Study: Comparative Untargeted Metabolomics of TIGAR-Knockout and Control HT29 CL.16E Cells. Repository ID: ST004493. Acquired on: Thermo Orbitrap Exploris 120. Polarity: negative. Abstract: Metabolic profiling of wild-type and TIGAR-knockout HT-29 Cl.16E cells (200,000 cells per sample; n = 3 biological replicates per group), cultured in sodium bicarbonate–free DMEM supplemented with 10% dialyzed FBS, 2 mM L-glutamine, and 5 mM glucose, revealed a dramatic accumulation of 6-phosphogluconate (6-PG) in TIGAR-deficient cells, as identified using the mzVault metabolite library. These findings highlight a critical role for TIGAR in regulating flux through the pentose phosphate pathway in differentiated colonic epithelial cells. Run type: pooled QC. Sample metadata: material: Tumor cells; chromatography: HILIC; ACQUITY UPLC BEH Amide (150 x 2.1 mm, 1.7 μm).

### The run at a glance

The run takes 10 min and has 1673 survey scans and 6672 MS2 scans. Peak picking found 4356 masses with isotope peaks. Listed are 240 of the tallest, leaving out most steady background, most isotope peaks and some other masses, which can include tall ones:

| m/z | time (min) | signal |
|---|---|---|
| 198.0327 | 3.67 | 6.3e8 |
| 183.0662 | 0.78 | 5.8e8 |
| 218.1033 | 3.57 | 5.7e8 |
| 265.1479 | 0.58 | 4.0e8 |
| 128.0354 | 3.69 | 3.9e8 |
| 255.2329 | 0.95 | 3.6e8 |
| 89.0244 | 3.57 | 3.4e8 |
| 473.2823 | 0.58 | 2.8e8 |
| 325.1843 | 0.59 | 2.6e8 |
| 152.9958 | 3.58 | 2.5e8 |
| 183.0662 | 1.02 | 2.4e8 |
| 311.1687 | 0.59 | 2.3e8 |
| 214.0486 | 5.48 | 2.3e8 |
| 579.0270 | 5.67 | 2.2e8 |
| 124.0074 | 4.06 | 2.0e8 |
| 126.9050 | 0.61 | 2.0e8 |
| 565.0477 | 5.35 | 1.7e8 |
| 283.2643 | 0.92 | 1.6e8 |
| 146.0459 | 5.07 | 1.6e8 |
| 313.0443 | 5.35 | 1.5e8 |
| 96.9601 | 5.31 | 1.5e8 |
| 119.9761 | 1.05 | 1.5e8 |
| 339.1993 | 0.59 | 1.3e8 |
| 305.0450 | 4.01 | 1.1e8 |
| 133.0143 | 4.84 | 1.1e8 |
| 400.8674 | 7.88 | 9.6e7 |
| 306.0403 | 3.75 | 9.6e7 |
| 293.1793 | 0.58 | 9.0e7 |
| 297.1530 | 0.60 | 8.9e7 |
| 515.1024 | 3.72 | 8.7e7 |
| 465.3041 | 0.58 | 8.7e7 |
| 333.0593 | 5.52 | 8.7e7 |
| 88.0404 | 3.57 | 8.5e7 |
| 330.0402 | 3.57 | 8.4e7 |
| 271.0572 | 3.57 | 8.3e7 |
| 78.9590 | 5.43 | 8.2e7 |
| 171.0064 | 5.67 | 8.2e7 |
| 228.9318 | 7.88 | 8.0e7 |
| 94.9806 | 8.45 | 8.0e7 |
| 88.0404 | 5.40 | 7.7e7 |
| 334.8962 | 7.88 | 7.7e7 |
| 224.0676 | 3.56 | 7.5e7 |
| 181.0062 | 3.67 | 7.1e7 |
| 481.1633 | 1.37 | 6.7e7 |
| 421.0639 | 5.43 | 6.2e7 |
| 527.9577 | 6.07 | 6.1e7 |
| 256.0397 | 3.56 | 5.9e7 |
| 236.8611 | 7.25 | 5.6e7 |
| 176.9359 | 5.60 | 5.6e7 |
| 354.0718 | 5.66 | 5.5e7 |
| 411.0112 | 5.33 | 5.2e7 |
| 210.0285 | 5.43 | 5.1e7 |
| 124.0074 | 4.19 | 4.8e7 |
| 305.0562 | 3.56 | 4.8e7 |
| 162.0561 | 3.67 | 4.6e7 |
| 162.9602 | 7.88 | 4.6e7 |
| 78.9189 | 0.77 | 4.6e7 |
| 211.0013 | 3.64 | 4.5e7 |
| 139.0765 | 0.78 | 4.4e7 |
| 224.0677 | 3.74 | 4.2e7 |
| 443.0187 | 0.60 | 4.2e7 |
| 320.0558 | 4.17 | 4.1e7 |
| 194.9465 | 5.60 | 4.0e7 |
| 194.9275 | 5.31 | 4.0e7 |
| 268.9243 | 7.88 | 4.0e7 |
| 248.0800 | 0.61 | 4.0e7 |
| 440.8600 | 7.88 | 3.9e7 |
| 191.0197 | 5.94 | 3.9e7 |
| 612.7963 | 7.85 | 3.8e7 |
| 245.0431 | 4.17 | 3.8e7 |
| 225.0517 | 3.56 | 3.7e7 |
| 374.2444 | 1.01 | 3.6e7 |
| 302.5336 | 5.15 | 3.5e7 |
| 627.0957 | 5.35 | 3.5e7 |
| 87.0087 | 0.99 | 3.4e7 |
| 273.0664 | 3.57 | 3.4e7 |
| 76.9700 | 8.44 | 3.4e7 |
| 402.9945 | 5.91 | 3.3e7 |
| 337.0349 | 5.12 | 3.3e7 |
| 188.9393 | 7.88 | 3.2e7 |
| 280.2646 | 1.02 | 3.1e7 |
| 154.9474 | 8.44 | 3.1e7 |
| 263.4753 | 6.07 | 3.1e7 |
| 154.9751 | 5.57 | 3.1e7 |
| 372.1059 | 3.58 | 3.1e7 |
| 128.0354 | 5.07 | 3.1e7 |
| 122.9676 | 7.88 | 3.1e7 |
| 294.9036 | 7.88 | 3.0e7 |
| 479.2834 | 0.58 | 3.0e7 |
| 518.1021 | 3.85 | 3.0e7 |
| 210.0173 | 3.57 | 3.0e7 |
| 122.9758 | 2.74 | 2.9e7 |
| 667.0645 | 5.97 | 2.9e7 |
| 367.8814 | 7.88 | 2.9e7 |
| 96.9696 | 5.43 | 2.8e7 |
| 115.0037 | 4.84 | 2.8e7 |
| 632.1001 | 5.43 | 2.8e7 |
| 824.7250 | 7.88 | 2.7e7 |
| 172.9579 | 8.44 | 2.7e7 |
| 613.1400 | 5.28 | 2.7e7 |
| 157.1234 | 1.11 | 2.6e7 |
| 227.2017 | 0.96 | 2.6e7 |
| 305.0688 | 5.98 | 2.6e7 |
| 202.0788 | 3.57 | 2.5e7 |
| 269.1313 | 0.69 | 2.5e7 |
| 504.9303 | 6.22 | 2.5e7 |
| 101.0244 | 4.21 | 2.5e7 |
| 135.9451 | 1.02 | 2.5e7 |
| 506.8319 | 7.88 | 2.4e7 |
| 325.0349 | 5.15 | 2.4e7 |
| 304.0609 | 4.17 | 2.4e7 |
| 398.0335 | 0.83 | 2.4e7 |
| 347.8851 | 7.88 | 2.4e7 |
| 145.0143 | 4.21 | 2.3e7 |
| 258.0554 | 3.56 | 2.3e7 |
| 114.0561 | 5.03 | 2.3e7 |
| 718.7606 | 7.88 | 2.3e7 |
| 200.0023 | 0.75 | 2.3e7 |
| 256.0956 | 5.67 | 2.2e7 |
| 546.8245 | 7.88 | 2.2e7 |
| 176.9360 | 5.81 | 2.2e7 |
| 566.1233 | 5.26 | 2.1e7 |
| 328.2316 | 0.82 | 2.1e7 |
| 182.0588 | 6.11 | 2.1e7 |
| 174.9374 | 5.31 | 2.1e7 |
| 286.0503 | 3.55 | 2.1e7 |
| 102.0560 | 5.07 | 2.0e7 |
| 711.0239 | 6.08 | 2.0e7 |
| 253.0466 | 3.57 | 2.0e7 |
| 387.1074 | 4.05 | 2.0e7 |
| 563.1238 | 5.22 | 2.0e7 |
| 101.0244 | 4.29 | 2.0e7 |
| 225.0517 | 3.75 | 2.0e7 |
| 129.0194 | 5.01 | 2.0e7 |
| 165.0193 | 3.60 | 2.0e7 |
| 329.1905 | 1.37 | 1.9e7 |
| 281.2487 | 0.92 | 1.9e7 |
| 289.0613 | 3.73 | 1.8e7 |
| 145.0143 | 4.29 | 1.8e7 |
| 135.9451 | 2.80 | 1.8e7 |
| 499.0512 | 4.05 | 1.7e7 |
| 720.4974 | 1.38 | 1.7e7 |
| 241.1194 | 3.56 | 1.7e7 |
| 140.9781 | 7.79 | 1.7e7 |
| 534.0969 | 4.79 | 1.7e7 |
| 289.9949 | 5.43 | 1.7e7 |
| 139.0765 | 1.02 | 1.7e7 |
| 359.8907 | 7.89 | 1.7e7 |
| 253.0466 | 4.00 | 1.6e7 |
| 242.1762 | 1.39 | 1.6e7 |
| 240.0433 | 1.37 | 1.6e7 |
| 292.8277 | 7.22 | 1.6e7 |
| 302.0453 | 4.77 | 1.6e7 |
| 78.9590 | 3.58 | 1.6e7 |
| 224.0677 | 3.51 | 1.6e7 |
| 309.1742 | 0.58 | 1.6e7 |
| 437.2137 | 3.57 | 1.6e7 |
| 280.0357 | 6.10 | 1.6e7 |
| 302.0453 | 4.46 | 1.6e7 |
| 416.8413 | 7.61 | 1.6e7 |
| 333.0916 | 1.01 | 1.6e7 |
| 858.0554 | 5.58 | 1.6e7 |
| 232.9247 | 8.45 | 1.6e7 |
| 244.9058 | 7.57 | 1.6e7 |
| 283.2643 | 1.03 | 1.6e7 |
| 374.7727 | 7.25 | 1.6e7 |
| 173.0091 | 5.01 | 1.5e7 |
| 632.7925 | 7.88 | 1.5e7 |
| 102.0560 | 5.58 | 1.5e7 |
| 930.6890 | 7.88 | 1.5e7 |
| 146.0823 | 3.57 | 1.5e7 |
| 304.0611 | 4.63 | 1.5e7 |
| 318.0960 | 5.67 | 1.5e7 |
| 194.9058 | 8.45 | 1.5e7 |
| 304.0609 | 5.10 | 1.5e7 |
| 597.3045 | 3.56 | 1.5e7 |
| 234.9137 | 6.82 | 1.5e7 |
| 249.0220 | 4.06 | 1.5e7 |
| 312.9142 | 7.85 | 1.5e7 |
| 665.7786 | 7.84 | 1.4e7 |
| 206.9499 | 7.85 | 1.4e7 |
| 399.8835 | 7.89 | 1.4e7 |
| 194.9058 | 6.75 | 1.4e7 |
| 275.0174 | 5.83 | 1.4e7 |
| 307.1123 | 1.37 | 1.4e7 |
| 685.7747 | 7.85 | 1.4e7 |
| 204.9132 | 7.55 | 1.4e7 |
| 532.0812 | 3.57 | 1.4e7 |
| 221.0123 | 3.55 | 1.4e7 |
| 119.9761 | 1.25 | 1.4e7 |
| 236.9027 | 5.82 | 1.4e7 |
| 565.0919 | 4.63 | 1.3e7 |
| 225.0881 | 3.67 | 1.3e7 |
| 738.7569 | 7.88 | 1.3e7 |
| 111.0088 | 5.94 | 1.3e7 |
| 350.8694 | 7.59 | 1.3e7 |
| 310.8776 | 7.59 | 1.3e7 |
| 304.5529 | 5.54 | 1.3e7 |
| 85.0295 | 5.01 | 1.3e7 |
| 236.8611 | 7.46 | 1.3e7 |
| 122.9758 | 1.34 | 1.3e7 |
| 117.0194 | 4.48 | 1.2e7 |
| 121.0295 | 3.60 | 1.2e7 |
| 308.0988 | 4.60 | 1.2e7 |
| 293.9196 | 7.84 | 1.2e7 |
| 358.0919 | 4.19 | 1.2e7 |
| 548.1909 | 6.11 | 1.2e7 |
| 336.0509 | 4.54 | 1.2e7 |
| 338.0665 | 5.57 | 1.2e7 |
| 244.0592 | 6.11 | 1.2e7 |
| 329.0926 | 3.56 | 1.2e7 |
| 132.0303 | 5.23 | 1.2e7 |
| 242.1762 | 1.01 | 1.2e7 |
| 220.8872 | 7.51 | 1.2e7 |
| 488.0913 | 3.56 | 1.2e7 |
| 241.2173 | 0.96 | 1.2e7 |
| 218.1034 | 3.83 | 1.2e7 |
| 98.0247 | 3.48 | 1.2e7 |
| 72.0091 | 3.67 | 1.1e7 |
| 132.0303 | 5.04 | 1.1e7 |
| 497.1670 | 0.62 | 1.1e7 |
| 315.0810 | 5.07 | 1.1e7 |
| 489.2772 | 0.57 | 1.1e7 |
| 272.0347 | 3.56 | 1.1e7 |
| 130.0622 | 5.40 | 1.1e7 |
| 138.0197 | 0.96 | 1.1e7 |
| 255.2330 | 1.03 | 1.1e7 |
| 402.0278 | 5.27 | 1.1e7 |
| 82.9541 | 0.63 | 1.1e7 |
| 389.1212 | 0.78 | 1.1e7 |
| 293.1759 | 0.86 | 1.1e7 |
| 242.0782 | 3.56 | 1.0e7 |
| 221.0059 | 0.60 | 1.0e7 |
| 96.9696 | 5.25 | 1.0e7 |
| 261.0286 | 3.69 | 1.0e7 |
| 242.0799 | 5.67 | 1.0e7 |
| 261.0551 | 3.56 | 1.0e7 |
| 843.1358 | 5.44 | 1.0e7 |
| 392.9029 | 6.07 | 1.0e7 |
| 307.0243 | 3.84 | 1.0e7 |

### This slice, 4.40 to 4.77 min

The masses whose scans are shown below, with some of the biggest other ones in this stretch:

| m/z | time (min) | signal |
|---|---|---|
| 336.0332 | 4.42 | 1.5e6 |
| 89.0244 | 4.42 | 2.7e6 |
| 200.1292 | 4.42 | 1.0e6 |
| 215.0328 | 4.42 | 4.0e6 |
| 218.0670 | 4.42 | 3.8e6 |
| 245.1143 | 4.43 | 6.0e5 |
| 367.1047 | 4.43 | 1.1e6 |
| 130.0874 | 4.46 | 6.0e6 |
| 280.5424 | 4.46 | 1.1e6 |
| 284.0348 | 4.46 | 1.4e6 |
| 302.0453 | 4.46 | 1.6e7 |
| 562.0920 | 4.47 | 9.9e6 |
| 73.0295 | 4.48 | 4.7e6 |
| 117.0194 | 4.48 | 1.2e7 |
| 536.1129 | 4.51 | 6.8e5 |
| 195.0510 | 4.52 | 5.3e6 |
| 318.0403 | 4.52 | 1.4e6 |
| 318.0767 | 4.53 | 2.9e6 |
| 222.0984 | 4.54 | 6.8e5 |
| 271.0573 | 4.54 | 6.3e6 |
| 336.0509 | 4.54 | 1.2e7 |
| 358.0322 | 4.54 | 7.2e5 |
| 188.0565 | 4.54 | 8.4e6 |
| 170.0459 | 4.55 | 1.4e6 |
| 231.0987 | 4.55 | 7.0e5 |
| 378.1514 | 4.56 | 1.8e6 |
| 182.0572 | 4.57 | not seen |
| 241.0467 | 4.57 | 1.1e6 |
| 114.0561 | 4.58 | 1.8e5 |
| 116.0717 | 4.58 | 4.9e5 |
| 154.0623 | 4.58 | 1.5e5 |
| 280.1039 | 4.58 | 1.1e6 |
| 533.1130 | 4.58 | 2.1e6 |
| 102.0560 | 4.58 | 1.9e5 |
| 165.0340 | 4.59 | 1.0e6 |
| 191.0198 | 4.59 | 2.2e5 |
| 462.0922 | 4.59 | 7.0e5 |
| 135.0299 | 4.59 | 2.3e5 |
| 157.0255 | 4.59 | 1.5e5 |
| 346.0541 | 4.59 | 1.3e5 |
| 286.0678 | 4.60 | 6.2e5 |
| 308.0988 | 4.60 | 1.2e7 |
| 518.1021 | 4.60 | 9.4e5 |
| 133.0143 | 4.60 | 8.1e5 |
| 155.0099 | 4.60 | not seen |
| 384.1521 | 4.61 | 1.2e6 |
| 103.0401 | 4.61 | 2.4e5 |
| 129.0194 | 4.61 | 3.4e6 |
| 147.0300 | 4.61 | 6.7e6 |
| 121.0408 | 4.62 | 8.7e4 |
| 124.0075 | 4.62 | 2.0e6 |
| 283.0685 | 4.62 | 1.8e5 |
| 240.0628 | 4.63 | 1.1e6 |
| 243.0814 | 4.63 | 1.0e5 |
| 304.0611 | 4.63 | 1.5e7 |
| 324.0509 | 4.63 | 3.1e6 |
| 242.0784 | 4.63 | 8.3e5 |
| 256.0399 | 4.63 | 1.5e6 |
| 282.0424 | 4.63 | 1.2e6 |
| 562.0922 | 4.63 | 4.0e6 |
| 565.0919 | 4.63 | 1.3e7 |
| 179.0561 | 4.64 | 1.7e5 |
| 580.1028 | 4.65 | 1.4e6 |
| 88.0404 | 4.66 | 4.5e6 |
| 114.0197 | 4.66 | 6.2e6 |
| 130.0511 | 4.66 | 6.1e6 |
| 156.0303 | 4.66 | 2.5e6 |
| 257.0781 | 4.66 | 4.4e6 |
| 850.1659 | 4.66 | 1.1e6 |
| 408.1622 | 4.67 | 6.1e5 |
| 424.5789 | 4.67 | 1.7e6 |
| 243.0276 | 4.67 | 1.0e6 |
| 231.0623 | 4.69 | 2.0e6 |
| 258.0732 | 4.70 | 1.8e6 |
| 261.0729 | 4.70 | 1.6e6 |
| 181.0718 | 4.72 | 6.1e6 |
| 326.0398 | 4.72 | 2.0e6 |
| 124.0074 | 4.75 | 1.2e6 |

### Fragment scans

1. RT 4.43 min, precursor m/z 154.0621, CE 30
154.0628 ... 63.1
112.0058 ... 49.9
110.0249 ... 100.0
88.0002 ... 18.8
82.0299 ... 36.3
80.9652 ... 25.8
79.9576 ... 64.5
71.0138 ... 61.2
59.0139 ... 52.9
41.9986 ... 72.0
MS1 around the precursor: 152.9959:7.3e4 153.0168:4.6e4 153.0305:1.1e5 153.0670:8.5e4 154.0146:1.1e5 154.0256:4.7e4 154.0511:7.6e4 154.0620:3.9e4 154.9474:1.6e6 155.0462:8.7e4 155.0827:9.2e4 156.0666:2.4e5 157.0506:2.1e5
Ion formula C6H8N3O2-; adduct and structure open. Confidence 0.96.

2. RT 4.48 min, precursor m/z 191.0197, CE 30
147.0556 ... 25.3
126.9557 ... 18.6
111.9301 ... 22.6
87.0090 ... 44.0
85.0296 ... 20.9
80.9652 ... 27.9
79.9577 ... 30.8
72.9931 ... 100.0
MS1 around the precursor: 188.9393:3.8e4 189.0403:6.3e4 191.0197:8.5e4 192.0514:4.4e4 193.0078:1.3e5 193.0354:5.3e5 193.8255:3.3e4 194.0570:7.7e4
Ion formula C6H7O7-; adduct and structure open. Confidence 1.00.

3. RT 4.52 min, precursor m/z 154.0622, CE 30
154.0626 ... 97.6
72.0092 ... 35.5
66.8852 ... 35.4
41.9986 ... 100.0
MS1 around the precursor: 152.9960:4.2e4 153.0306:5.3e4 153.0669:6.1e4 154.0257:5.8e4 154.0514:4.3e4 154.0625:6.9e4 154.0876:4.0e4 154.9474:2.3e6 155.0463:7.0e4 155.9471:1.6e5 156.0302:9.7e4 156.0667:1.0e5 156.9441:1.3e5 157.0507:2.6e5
Ion formula C6H8N3O2-; adduct and structure open. Confidence 1.00.

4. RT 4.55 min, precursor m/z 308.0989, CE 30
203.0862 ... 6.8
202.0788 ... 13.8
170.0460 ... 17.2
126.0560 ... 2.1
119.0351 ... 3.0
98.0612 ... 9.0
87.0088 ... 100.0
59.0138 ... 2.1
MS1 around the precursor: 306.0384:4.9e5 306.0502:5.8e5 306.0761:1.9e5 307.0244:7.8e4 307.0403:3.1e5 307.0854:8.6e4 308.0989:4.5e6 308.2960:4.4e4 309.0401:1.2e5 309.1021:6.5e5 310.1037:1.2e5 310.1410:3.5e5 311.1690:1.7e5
N-acetylneuraminate, C11H19NO9, [M-H]-, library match (level 2). SMILES CC(=O)NC1C(O)CC(O)(C(=O)O)OC1C(O)C(O)CO The spectrum does not separate it from Aceneuramic acid (CC(=O)NC(C(O)CC(=O)C(=O)O)C(O)C(O)C(O)CO). Class: Organooxygen compounds.

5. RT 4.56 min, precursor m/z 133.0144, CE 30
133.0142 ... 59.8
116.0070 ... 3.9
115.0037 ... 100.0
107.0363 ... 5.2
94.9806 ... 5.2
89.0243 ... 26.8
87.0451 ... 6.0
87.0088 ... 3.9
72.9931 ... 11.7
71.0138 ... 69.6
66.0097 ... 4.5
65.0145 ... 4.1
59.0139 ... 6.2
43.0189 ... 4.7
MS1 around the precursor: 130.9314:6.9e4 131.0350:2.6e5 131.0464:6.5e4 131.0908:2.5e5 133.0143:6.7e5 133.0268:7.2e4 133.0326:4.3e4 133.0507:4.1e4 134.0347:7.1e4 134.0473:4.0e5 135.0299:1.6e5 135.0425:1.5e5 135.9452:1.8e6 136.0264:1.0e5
Malic acid, C4H6O5, [M-H]-, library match (level 2). SMILES O=C(O)CC(O)C(=O)O. Belongs to Organic acids and derivatives > Hydroxy acids and derivatives.

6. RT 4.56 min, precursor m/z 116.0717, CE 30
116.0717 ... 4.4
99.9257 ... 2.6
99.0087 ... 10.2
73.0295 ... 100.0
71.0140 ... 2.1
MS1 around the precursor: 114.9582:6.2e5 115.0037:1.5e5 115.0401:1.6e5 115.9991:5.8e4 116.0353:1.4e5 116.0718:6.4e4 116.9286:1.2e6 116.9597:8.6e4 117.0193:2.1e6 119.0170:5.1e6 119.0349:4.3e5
Ion C5H10NO2-, likely [M-H]- of C5H11NO2; structure open. Confidence 0.90. Class: Carboxylic acids and derivatives.

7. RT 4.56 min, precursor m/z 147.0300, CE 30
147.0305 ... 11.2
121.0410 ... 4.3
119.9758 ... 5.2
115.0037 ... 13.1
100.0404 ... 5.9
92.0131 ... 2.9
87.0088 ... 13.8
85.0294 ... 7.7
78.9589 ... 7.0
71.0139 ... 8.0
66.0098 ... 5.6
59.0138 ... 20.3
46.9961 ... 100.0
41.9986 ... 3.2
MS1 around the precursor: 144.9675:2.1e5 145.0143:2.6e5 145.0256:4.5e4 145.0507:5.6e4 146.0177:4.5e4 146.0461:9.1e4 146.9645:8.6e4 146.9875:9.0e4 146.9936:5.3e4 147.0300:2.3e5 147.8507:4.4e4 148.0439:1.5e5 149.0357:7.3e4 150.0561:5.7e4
Mass differences fit CH4O to 115.0037, C2H4O2 to 87.0088. Best ion formula, uncertain: C5H7O5-. Some main peaks are unassigned, so the spectrum may be mixed.

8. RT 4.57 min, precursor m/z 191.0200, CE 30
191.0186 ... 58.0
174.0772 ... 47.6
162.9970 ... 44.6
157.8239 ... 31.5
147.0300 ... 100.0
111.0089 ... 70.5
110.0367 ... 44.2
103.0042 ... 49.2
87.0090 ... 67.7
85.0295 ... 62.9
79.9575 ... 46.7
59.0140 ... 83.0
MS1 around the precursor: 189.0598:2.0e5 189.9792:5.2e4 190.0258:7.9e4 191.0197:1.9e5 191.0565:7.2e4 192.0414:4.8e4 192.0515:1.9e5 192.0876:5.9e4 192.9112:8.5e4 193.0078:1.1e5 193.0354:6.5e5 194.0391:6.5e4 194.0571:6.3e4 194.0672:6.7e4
Ion formula C6H7O7-; adduct and structure open. Confidence 0.98.

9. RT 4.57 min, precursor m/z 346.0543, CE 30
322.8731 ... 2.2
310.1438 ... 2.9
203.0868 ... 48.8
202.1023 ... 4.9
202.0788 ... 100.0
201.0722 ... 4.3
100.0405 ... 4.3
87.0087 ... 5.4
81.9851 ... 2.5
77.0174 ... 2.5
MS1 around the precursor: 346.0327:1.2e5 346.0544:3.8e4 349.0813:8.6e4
Low-mass fragments fit 87.0087 C3H3O3-. Ranked ion formulas (unconfirmed): C20H12NO3S-, score 0.50. Top candidate: [M-H]- of C20H13NO3S. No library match. The spectrum may be mixed.

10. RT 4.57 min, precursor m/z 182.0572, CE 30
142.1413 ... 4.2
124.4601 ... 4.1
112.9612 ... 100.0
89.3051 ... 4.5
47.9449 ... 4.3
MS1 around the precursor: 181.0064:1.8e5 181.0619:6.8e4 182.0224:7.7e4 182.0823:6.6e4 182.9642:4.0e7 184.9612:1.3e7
Best ion formula, uncertain: C7H8N3O3-. Another ion of the same compound would help confirm this. Some main peaks are unassigned, so the spectrum may be mixed.

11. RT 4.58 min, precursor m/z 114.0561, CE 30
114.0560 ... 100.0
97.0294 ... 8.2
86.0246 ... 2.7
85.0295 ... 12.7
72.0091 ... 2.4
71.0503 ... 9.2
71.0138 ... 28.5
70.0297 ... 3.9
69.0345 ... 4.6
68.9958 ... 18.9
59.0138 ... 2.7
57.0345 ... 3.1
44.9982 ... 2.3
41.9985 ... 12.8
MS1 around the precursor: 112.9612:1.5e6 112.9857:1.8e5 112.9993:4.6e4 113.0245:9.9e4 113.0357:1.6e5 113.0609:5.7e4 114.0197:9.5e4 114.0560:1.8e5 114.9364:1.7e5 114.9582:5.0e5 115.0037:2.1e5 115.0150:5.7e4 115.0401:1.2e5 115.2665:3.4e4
Ion formula C5H8NO2-; adduct and structure open. Confidence 1.00.

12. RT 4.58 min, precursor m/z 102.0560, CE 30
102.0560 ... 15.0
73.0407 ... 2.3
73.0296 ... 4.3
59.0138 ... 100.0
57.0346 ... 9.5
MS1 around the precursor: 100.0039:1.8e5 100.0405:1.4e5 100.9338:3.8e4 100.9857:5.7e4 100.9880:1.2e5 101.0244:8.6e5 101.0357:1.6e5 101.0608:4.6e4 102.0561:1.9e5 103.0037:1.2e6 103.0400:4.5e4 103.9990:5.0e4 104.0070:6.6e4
Ion formula C4H8NO2-; adduct and structure open. Possibly formed in the source. Confidence 1.00.

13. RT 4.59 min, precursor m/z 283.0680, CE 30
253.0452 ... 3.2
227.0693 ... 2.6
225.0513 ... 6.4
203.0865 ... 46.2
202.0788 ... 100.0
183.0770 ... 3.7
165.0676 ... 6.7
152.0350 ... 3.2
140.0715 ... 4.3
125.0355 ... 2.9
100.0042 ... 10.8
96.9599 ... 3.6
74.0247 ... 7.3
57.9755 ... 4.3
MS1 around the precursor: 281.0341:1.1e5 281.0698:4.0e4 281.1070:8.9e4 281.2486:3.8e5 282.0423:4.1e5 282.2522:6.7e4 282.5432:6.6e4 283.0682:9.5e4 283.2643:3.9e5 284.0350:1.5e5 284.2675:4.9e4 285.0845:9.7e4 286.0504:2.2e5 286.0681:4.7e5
Low-mass fragments fit 100.0042 C3H2NO3-, 74.0247 C2H4NO2-. Formula: undetermined. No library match. The spectrum may be mixed.

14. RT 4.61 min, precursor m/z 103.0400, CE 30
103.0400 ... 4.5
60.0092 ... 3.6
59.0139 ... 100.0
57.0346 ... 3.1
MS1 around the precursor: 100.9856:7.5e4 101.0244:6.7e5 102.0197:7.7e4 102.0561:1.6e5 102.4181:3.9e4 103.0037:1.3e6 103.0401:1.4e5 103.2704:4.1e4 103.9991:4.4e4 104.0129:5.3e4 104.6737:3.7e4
Ion formula C4H7O3-; adduct and structure open. Confidence 1.00.

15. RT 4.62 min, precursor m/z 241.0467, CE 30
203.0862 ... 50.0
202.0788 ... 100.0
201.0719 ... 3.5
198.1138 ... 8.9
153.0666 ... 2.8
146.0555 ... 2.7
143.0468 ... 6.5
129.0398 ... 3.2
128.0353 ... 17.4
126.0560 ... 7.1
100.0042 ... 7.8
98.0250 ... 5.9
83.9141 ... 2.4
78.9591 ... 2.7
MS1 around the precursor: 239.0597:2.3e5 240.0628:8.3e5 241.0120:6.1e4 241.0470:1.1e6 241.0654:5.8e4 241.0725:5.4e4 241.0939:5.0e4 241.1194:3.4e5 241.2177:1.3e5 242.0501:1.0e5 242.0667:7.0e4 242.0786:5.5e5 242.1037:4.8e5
Ion formula C9H9N2O6-; adduct and structure open. A better scan would help confirm this. Some main peaks are unassigned, so the spectrum may be mixed.

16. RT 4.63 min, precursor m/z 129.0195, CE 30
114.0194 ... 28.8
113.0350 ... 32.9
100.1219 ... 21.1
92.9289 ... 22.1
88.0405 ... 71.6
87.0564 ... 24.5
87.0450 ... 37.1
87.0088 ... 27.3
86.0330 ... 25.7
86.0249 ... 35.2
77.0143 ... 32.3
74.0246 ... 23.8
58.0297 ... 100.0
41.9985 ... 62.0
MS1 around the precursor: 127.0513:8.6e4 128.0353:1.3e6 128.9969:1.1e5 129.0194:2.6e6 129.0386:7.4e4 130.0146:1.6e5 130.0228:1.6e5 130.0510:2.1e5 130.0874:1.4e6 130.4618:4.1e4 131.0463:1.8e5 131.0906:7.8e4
Mass differences fit C2H2O to 87.0088. Ion formula C5H5O4-; adduct and structure open. A better scan would help confirm this. Some main peaks are unassigned, so the spectrum may be mixed.

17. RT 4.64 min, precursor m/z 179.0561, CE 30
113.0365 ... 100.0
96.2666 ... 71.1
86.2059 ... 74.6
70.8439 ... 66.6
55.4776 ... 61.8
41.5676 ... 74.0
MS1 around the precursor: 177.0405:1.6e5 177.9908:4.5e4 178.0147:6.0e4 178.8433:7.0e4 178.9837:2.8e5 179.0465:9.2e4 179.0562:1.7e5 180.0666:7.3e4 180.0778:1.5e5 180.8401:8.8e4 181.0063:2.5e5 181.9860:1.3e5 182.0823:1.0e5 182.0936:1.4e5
Ion formula C6H11O6-; adduct and structure open. A better scan would help confirm this. Some main peaks are unassigned, so the spectrum may be mixed. The spectrum may be mixed.

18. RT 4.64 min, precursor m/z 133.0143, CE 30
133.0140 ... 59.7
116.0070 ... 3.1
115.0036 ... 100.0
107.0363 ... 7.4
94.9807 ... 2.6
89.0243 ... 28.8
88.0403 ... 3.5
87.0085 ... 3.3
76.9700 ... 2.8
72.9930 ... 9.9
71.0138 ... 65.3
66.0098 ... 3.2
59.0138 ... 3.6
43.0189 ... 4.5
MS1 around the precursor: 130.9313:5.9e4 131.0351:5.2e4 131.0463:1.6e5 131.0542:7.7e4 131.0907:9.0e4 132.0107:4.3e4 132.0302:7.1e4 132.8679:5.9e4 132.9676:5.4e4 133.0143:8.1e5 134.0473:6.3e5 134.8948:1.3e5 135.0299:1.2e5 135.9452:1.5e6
Ion formula C4H5O5-; adduct and structure open. Confidence 1.00. Class: Hydroxy acids and derivatives.

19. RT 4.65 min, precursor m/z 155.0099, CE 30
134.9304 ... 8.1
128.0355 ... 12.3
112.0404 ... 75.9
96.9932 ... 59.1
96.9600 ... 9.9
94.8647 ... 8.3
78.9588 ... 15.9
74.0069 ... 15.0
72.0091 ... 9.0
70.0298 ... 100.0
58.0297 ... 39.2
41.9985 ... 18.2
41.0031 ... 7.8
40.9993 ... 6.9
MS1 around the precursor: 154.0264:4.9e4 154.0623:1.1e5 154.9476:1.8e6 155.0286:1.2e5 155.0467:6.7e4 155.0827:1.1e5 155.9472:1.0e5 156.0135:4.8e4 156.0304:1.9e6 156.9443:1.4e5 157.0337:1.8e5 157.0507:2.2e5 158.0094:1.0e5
Ion formula C5H3N2O4-; adduct and structure open. A better scan would help confirm this.

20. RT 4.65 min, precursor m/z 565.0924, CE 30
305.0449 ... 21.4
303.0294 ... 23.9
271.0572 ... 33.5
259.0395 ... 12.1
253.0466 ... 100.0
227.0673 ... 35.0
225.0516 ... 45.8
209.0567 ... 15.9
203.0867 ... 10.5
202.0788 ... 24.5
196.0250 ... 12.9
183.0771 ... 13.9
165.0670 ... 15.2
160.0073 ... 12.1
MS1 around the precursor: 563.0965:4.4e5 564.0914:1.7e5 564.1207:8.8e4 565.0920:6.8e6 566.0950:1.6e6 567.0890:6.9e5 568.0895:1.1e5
Ranked ion formulas (unconfirmed): C27H21N2O10S-, score 0.57. Top candidate: [M-H]- of C27H22N2O10S. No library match.

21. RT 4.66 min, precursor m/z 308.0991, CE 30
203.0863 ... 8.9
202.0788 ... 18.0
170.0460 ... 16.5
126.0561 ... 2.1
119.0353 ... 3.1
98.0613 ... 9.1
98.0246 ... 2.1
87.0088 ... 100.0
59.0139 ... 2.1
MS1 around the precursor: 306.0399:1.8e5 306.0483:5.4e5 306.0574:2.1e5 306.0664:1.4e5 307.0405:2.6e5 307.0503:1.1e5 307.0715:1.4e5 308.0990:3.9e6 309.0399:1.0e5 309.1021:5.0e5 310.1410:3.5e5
Level 2: N-acetylneuraminate | C11H19NO9 | [M-H]- | CC(=O)NC1C(O)CC(O)(C(=O)O)OC1C(O)C(O)CO The spectrum does not separate it from Aceneuramic acid (CC(=O)NC(C(O)CC(=O)C(=O)O)C(O)C(O)C(O)CO). Class: Organooxygen compounds.

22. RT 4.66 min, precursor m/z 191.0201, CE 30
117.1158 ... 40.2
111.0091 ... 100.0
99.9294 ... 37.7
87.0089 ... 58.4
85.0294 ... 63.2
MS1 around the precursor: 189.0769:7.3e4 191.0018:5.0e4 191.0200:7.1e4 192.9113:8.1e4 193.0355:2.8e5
Ion formula C6H7O7-; adduct and structure open. Confidence 1.00.

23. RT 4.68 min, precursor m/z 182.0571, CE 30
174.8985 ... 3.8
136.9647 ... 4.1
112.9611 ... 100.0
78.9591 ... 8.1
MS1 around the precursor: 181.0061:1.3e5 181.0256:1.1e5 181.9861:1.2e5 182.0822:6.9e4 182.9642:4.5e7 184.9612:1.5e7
Best ion formula, uncertain: C7H8N3O3-. Another ion of the same compound would help confirm this. Some main peaks are unassigned, so the spectrum may be mixed.

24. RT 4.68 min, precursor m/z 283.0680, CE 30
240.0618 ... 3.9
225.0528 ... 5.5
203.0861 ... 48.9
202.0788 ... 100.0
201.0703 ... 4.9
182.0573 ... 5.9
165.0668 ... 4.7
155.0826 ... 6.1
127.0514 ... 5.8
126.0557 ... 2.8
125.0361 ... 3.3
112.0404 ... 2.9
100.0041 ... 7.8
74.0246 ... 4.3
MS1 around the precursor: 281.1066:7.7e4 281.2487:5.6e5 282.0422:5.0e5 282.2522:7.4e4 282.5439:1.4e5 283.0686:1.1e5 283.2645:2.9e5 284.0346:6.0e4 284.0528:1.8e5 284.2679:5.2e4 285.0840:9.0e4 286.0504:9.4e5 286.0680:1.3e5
Low-mass fragments fit 127.0514 C5H7N2O2-, 100.0041 C3H2NO3-. Formula: undetermined. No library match. The spectrum may be mixed.

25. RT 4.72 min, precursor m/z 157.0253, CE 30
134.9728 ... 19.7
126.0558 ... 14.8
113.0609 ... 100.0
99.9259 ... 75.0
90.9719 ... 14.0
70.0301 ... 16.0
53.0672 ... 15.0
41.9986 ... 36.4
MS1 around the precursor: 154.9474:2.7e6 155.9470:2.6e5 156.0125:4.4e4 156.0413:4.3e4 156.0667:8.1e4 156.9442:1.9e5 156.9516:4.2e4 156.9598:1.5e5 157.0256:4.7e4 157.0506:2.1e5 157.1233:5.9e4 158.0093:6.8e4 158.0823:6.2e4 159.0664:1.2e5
Best ion formula, uncertain: C5H5N2O4-. A better scan would help confirm this. The spectrum may be mixed.

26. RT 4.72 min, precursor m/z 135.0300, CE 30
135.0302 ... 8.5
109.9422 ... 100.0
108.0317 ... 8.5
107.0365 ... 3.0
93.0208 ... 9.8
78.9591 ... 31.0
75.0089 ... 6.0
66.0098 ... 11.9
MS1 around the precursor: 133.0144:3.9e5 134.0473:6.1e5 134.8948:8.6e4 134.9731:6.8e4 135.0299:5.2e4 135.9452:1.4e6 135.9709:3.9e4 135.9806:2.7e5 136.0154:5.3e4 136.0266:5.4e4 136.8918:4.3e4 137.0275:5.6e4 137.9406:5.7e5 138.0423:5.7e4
Ion formula C4H7O5-; adduct and structure open. Some main peaks are unassigned, so the spectrum may be mixed. The spectrum may be mixed.

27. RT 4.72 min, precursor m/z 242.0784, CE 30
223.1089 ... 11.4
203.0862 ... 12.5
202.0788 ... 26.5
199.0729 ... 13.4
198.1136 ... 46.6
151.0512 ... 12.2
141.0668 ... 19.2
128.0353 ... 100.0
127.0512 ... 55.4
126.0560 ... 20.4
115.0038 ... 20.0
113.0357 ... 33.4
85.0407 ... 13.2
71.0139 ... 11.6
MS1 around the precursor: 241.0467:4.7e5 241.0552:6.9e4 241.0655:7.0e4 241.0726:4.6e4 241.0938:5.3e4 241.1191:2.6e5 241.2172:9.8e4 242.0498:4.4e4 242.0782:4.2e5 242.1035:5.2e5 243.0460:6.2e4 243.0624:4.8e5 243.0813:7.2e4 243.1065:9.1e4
Mass differences fit C5H7NO3 to 113.0357. Best ion formula, uncertain: C9H12N3O5-. Confidence 0.86. The spectrum may be mixed.

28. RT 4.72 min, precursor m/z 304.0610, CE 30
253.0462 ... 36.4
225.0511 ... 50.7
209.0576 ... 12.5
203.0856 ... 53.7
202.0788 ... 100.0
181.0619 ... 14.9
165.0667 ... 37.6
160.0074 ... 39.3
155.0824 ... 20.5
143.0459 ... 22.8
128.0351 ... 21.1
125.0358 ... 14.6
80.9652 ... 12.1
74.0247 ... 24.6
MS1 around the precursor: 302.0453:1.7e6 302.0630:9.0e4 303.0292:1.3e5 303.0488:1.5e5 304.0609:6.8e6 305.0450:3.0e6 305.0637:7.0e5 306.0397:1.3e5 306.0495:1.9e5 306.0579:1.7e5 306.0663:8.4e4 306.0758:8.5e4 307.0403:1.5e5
Low-mass fragments fit 165.0667 C8H9N2O2-, 155.0824 C7H11N2O2-, 143.0459 C5H7N2O3-, 128.0351 C5H6NO3-, 74.0247 C2H4NO2-. Formula: undetermined. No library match.

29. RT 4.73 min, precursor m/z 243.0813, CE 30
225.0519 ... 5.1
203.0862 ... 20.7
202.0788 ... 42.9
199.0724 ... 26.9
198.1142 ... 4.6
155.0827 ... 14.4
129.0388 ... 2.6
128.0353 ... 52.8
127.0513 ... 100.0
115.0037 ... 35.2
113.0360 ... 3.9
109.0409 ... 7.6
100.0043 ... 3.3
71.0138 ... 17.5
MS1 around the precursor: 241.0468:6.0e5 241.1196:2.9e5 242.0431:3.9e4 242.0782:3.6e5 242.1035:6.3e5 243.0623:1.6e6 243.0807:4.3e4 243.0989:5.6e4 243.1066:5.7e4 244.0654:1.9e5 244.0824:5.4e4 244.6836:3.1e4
Ion C9H12N3O5-, likely [M-H]- of C9H13N3O5; structure open. What was isolated is the M+1 isotope of that ion. Confidence 0.76. The spectrum may be mixed.

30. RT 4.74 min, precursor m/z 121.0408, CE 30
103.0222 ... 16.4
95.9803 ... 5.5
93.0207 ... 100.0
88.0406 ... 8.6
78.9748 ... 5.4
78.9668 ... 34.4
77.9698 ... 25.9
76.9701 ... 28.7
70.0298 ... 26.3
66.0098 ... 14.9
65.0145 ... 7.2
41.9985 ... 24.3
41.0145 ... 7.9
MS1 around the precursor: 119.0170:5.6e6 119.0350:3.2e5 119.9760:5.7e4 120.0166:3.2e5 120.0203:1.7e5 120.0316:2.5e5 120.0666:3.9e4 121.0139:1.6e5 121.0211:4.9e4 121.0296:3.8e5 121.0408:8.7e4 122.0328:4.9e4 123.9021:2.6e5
Formula: undetermined. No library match. The spectrum may be mixed.

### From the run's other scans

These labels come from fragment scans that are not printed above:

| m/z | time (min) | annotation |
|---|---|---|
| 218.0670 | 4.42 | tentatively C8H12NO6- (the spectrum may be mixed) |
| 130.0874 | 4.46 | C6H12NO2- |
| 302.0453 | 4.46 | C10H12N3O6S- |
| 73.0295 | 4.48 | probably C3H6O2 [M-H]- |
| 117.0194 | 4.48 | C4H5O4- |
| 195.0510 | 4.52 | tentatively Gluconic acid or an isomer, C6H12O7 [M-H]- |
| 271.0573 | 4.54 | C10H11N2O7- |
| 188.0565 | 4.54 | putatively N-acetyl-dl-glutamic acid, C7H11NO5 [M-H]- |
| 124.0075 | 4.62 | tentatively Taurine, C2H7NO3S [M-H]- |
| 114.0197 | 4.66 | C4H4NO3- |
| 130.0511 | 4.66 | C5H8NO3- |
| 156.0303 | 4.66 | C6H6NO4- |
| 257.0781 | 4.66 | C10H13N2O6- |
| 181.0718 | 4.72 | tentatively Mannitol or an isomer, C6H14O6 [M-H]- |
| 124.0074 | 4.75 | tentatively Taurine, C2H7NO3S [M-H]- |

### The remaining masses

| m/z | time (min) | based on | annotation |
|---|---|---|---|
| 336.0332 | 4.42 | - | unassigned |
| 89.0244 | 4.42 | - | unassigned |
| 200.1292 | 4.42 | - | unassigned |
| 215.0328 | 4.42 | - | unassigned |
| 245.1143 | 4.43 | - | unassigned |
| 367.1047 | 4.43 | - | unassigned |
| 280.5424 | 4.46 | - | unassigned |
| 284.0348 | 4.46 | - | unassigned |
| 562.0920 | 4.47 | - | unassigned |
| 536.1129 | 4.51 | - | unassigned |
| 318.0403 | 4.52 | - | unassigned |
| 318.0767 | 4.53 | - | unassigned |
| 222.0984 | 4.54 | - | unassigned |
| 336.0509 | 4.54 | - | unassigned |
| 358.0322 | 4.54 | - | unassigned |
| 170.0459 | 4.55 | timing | probably [M-H-H2O]- of the molecule that gives 188.0565 (putatively N-acetyl-dl-glutamic acid) |
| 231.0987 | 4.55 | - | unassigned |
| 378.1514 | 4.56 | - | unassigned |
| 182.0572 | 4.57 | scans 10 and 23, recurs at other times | tentatively C7H8N3O3- (the spectrum may be mixed) (not in the survey scan, so doubtful) (perhaps background, or a peak's tail) |
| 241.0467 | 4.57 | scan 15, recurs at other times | probably C9H9N2O6- (the spectrum may be mixed) (perhaps background, or a peak's tail) |
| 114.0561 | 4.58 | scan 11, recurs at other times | C5H8NO2- (perhaps background, or a peak's tail) |
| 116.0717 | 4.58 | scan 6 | probably C5H11NO2 [M-H]- |
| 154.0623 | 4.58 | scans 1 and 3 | C6H8N3O2- |
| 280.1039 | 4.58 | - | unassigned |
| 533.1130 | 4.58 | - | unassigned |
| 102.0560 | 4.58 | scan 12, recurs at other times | C4H8NO2- (perhaps background, or a peak's tail) |
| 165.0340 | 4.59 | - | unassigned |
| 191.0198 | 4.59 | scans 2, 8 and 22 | C6H7O7- |
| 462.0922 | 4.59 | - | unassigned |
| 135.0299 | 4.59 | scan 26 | probably C4H7O5- (the spectrum may be mixed) |
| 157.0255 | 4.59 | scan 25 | tentatively C5H5N2O4- (the spectrum may be mixed) |
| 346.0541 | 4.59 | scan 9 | unassigned |
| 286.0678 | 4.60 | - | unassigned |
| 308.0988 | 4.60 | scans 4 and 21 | putatively N-acetylneuraminate or an isomer, C11H19NO9 [M-H]- |
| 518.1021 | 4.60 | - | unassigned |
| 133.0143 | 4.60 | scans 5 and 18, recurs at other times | putatively Malic acid, C4H6O5 [M-H]- (perhaps background, or a peak's tail) |
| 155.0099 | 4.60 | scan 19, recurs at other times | probably C5H3N2O4- (not in the survey scan, so doubtful) (perhaps background, or a peak's tail) |
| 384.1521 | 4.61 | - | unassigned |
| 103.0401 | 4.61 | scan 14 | C4H7O3- |
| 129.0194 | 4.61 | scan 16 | probably C5H5O4- (the spectrum may be mixed) |
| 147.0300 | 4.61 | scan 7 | tentatively C5H7O5- (the spectrum may be mixed) |
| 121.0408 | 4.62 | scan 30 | unassigned |
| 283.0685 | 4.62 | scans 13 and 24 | unassigned |
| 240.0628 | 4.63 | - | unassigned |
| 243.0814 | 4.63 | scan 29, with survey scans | probably an isotope peak of 242.0784 |
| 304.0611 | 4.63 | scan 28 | unassigned |
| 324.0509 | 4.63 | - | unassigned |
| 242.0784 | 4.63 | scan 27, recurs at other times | tentatively C9H12N3O5- (the spectrum may be mixed) (perhaps background, or a peak's tail) |
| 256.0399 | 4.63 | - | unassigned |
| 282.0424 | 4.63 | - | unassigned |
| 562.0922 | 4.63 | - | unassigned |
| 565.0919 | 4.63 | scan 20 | unassigned |
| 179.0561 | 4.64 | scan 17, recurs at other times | probably C6H11O6- (the spectrum may be mixed) (perhaps background, or a peak's tail) |
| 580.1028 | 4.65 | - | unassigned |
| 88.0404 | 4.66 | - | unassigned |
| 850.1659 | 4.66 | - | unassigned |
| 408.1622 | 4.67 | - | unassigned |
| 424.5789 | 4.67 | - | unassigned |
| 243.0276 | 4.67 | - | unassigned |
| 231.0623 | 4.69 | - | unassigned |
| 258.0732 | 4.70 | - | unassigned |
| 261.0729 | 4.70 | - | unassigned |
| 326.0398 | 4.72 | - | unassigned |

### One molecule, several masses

- At 4.54 min, 2 masses probably come from one molecule, putatively N-acetyl-dl-glutamic acid (C7H11NO5): 188.0565 [M-H]- and 170.0459 [M-H-H2O]-.